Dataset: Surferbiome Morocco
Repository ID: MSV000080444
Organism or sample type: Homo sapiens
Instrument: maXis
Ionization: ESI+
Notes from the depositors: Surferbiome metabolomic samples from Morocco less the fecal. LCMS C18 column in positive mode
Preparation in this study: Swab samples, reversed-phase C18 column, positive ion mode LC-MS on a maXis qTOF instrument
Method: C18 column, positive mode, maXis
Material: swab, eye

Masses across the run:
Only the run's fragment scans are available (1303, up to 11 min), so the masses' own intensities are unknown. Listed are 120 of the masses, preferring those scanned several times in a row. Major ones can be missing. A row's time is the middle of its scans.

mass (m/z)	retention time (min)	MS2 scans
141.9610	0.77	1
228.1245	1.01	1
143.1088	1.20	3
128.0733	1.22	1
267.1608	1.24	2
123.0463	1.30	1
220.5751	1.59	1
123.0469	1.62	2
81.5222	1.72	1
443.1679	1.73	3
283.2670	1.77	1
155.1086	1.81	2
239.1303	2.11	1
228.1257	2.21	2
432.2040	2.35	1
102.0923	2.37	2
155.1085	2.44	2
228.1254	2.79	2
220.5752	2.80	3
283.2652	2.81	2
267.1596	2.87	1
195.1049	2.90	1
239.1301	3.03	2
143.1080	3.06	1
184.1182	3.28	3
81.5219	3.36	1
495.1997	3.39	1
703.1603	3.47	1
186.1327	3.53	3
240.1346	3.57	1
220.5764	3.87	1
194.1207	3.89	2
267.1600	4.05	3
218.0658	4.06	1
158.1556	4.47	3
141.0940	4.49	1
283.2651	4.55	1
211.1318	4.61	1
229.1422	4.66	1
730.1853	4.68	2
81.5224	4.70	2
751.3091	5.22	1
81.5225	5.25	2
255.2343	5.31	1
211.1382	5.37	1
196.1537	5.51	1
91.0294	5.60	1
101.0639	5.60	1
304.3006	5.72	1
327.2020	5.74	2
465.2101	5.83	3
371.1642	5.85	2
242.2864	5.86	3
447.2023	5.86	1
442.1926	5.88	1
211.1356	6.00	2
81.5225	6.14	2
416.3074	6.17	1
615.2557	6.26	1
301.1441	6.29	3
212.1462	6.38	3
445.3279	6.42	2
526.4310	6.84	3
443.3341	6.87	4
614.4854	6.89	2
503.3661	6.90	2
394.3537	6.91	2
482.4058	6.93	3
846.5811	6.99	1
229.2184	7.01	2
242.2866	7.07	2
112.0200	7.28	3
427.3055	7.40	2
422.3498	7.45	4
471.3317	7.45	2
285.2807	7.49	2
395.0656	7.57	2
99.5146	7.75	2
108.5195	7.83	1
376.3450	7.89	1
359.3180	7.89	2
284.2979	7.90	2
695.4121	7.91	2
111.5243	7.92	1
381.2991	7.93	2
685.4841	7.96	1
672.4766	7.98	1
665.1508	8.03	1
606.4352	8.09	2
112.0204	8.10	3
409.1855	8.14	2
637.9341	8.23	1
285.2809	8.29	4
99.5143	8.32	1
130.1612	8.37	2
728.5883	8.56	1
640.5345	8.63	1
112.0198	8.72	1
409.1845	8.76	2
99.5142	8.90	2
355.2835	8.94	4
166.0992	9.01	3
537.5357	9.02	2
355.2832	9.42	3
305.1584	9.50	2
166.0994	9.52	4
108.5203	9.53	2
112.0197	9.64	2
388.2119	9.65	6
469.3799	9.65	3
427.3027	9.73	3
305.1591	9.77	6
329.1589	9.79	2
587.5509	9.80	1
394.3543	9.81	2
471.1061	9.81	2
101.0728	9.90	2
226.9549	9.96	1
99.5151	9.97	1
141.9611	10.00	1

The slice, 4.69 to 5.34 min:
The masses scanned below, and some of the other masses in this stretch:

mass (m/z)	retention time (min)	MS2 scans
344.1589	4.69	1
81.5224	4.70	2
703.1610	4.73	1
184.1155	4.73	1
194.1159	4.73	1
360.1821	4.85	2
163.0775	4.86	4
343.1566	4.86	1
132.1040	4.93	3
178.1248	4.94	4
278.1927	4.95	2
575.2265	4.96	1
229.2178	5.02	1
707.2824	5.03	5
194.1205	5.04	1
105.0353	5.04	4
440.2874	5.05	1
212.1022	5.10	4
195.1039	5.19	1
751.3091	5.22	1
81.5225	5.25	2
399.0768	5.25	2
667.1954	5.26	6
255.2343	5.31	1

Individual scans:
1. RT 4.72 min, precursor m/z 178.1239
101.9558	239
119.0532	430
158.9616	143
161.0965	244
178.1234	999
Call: Ion formula probably C11H16NO+.

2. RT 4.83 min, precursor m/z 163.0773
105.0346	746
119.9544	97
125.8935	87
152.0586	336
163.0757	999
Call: Likely formula C10H10O2 ([M+H]+, ion C10H11O2+). This scan alone may not settle the call. Estimated probability 0.76.
Structure candidates for C10H10O2 [M+H]+, most likely first: Benzoylacetone, CC(=O)CC(=O)c1ccccc1, p=0.20; Allyl benzoate, C=CCOC(=O)c1ccccc1, p=0.10; [6-(2-methoxyethenyl)cyclohexa-2,4-dien-1-ylidene]methanone, COC=CC1C=CC=CC1=C=O, p=0.07; other, p=0.63
Peak assignments: 105.0346: C7H5O+ loss of C3H6O; 163.0757: C10H11O2+ (precursor)

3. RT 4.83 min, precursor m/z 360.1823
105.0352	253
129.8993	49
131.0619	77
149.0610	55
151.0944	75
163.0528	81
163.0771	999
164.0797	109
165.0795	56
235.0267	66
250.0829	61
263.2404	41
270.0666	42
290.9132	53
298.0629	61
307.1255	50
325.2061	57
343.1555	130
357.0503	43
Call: Ion formula probably C20H26NO5+. This scan alone may not settle the call. Estimated probability 0.80.
Peak assignments: 105.0352: C7H5O+; 149.0610: C9H9O2+; 163.0771: C10H11O2+; 343.1555: C20H23O5+ loss of NH3

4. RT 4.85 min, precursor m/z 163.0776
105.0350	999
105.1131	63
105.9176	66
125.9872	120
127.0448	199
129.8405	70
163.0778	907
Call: Ion formula probably C10H11O2+. Estimated probability 0.58.
Structure candidates for C10H10O2 [M+H]+, most likely first: Allyl benzoate, C=CCOC(=O)c1ccccc1, p=0.25; Benzoylacetone, CC(=O)CC(=O)c1ccccc1, p=0.03; other, p=0.72
Peak assignments: 105.0350: C7H5O+ loss of C3H6O; 163.0778: C10H11O2+ (precursor)

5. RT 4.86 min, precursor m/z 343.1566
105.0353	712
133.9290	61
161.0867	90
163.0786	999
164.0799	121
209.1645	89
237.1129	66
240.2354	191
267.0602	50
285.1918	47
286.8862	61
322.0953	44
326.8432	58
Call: The ion is C20H23O5+. This scan alone may not settle the call. Some main peaks are unassigned, so the spectrum may be mixed.

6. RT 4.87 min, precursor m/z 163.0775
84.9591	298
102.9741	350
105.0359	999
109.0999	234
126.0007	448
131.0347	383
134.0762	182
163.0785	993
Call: Ion formula probably C10H11O2+. This scan alone may not settle the call.

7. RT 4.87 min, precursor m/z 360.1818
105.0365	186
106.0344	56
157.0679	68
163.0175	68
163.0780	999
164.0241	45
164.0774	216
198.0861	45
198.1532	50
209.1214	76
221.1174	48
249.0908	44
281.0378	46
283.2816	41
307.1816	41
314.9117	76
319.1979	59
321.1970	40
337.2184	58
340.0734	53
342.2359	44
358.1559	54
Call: The ion is C20H26NO5+. This scan alone may not settle the call. Estimated probability 0.90.
Peak assignments: 163.0780: C10H11O2+; 221.1174: C13H17O3+; 249.0908: C17H13O2+

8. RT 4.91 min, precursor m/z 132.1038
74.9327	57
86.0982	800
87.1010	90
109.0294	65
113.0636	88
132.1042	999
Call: [M+H]+ of C6H13NO2; a weak lead is Leucine, CC(C)CC(N)C(=O)O or something close to it. This scan alone may not settle the call. Estimated probability 0.56.
Peak assignments: 86.0982: C5H12N+ loss of CH2O2; 132.1042: C6H14NO2+ (precursor)

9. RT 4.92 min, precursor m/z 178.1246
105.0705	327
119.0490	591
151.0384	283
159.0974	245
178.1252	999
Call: Ion formula probably C11H16NO+. Estimated probability 0.89.
Peak assignments: 105.0705: C8H9+ loss of C3H7NO; 119.0490: C8H7O+ loss of C3H9N; 178.1252: C11H16NO+ (precursor)

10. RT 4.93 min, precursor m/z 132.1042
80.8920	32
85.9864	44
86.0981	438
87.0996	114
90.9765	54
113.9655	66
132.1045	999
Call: [M+H]+ of C6H13NO2; a weak lead is Leucine, CC(C)CC(N)C(=O)O or something close to it. This scan alone may not settle the call. Estimated probability 0.54.
Peak assignments: 86.0981: C5H12N+ loss of CH2O2; 132.1045: C6H14NO2+ (precursor)

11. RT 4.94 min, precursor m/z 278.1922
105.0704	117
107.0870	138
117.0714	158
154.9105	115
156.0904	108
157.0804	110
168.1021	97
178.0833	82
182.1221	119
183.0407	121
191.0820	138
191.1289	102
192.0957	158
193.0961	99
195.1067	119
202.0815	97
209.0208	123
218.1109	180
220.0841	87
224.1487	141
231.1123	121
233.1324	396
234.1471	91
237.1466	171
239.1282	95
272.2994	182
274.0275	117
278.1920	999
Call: Ion formula probably C20H24N+.

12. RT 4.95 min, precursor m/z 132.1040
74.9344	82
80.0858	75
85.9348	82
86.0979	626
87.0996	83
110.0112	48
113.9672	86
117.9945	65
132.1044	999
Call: [M+H]+ of C6H13NO2; a weak lead is Leucine, CC(C)CC(N)C(=O)O or something close to it. Estimated probability 0.52. Class: Carboxylic acids and derivatives. This scan alone may not settle the call.
Peak assignments: 86.0979: C5H12N+ loss of CH2O2; 132.1044: C6H14NO2+ (precursor)

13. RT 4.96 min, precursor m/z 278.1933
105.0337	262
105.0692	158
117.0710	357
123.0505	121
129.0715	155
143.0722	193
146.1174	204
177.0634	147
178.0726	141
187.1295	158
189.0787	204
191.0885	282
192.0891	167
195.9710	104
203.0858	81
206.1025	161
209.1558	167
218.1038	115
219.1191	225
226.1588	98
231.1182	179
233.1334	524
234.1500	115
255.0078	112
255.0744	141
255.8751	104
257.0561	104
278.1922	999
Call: Ion formula probably C20H24N+.

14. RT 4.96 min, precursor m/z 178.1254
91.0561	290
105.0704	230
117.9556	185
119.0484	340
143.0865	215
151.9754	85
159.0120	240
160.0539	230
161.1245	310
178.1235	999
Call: Ion formula probably C11H16NO+. This scan alone may not settle the call.

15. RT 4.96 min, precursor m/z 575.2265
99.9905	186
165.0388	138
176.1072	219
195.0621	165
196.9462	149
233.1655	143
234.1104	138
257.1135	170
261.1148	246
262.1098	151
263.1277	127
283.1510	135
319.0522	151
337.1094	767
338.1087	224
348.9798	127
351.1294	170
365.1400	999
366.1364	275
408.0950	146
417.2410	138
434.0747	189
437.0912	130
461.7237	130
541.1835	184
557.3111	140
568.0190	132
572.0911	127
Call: Ion formula probably C31H36NaO9+. This scan alone may not settle the call.

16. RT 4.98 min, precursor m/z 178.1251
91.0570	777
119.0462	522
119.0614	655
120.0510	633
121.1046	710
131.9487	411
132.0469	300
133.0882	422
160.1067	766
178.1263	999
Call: Ion formula probably C11H16NO+. This scan alone may not settle the call. Some main peaks are unassigned, so the spectrum may be mixed.

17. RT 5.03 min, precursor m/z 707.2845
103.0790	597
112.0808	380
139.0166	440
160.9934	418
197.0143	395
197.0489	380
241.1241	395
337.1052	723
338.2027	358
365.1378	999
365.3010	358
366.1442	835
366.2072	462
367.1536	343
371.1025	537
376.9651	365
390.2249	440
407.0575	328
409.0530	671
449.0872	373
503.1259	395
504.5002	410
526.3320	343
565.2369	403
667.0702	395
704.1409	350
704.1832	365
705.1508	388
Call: Ion formula probably C40H44NaO10+. Another ion of the same compound would help confirm this. Estimated probability 0.53.
Peak assignments: 371.1025: C16H19O10+; 409.0530: C19H14NaO9+

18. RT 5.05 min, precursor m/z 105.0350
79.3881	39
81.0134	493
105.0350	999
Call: Ion formula probably C7H5O+. Possibly formed in the source.

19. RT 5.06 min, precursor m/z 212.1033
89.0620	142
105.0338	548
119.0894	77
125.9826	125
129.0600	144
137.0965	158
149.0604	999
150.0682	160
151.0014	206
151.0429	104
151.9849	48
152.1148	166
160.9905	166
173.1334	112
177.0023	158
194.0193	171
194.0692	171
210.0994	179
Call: Small ions: 89.0620 C4H9O2+. Ranked ion formulas (unconfirmed): C9H14N3O3+, score 0.13. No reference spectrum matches.

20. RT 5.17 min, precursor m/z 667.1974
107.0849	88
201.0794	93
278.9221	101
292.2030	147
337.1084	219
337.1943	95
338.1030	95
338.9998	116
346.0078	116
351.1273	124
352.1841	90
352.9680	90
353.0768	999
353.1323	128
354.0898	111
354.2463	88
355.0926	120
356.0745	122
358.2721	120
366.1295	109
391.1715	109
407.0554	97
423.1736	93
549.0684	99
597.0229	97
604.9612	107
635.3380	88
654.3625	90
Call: Ranked ion formulas (unconfirmed): C24H35N4O18+, score 0.14. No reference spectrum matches.

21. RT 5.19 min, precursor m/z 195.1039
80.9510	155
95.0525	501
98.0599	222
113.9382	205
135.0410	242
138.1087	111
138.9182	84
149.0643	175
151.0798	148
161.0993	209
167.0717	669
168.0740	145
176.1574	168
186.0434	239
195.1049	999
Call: Likely formula C11H14O3 ([M+H]+, ion C11H15O3+).

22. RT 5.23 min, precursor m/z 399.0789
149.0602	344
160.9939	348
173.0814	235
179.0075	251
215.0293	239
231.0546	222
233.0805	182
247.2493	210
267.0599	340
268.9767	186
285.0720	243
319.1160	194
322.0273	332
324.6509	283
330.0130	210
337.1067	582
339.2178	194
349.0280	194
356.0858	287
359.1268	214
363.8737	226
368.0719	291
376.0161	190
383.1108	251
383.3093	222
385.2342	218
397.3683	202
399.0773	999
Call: Formula only (level 4): C21H13F3N2OS, [M+H]+.

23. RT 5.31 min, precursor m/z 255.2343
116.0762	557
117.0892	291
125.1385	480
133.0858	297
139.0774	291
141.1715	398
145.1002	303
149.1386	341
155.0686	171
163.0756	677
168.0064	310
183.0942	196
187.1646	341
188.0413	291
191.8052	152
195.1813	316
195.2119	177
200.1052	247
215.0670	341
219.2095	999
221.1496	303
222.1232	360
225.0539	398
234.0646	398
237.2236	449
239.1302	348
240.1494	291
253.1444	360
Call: Ion formula probably C16H31O2+. Some main peaks are unassigned, so the spectrum may be mixed.

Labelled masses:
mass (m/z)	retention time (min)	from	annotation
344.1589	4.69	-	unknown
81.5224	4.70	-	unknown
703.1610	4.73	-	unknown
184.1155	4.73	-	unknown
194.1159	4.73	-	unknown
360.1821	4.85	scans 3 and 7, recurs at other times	tentatively C20H26NO5+ (perhaps background, or a peak's tail)
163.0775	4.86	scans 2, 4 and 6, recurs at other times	probably C10H10O2 [M+H]+ (perhaps background, or a peak's tail)
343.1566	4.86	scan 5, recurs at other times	probably C20H23O5+ (the spectrum may be mixed) (perhaps background, or a peak's tail)
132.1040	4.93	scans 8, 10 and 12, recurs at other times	tentatively Leucine or an isomer, C6H13NO2 [M+H]+ (perhaps background, or a peak's tail)
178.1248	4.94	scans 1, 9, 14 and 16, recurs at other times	tentatively C11H16NO+ (perhaps background, or a peak's tail)
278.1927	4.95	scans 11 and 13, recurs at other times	tentatively C20H24N+ (perhaps background, or a peak's tail)
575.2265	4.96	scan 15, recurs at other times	tentatively C31H36NaO9+ (perhaps background, or a peak's tail)
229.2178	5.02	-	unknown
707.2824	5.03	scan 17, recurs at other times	tentatively C40H44NaO10+ (perhaps background, or a peak's tail)
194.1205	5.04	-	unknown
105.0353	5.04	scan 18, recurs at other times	tentatively C7H5O+ (perhaps background, or a peak's tail)
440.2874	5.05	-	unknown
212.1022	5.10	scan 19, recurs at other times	unknown (perhaps background, or a peak's tail)
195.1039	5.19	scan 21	probably C11H14O3 [M+H]+
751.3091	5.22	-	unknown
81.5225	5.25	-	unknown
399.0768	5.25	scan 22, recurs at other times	probably C21H13F3N2OS [M+H]+ (perhaps background, or a peak's tail)
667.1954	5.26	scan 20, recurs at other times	unknown (perhaps background, or a peak's tail)
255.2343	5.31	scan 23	tentatively C16H31O2+ (the spectrum may be mixed)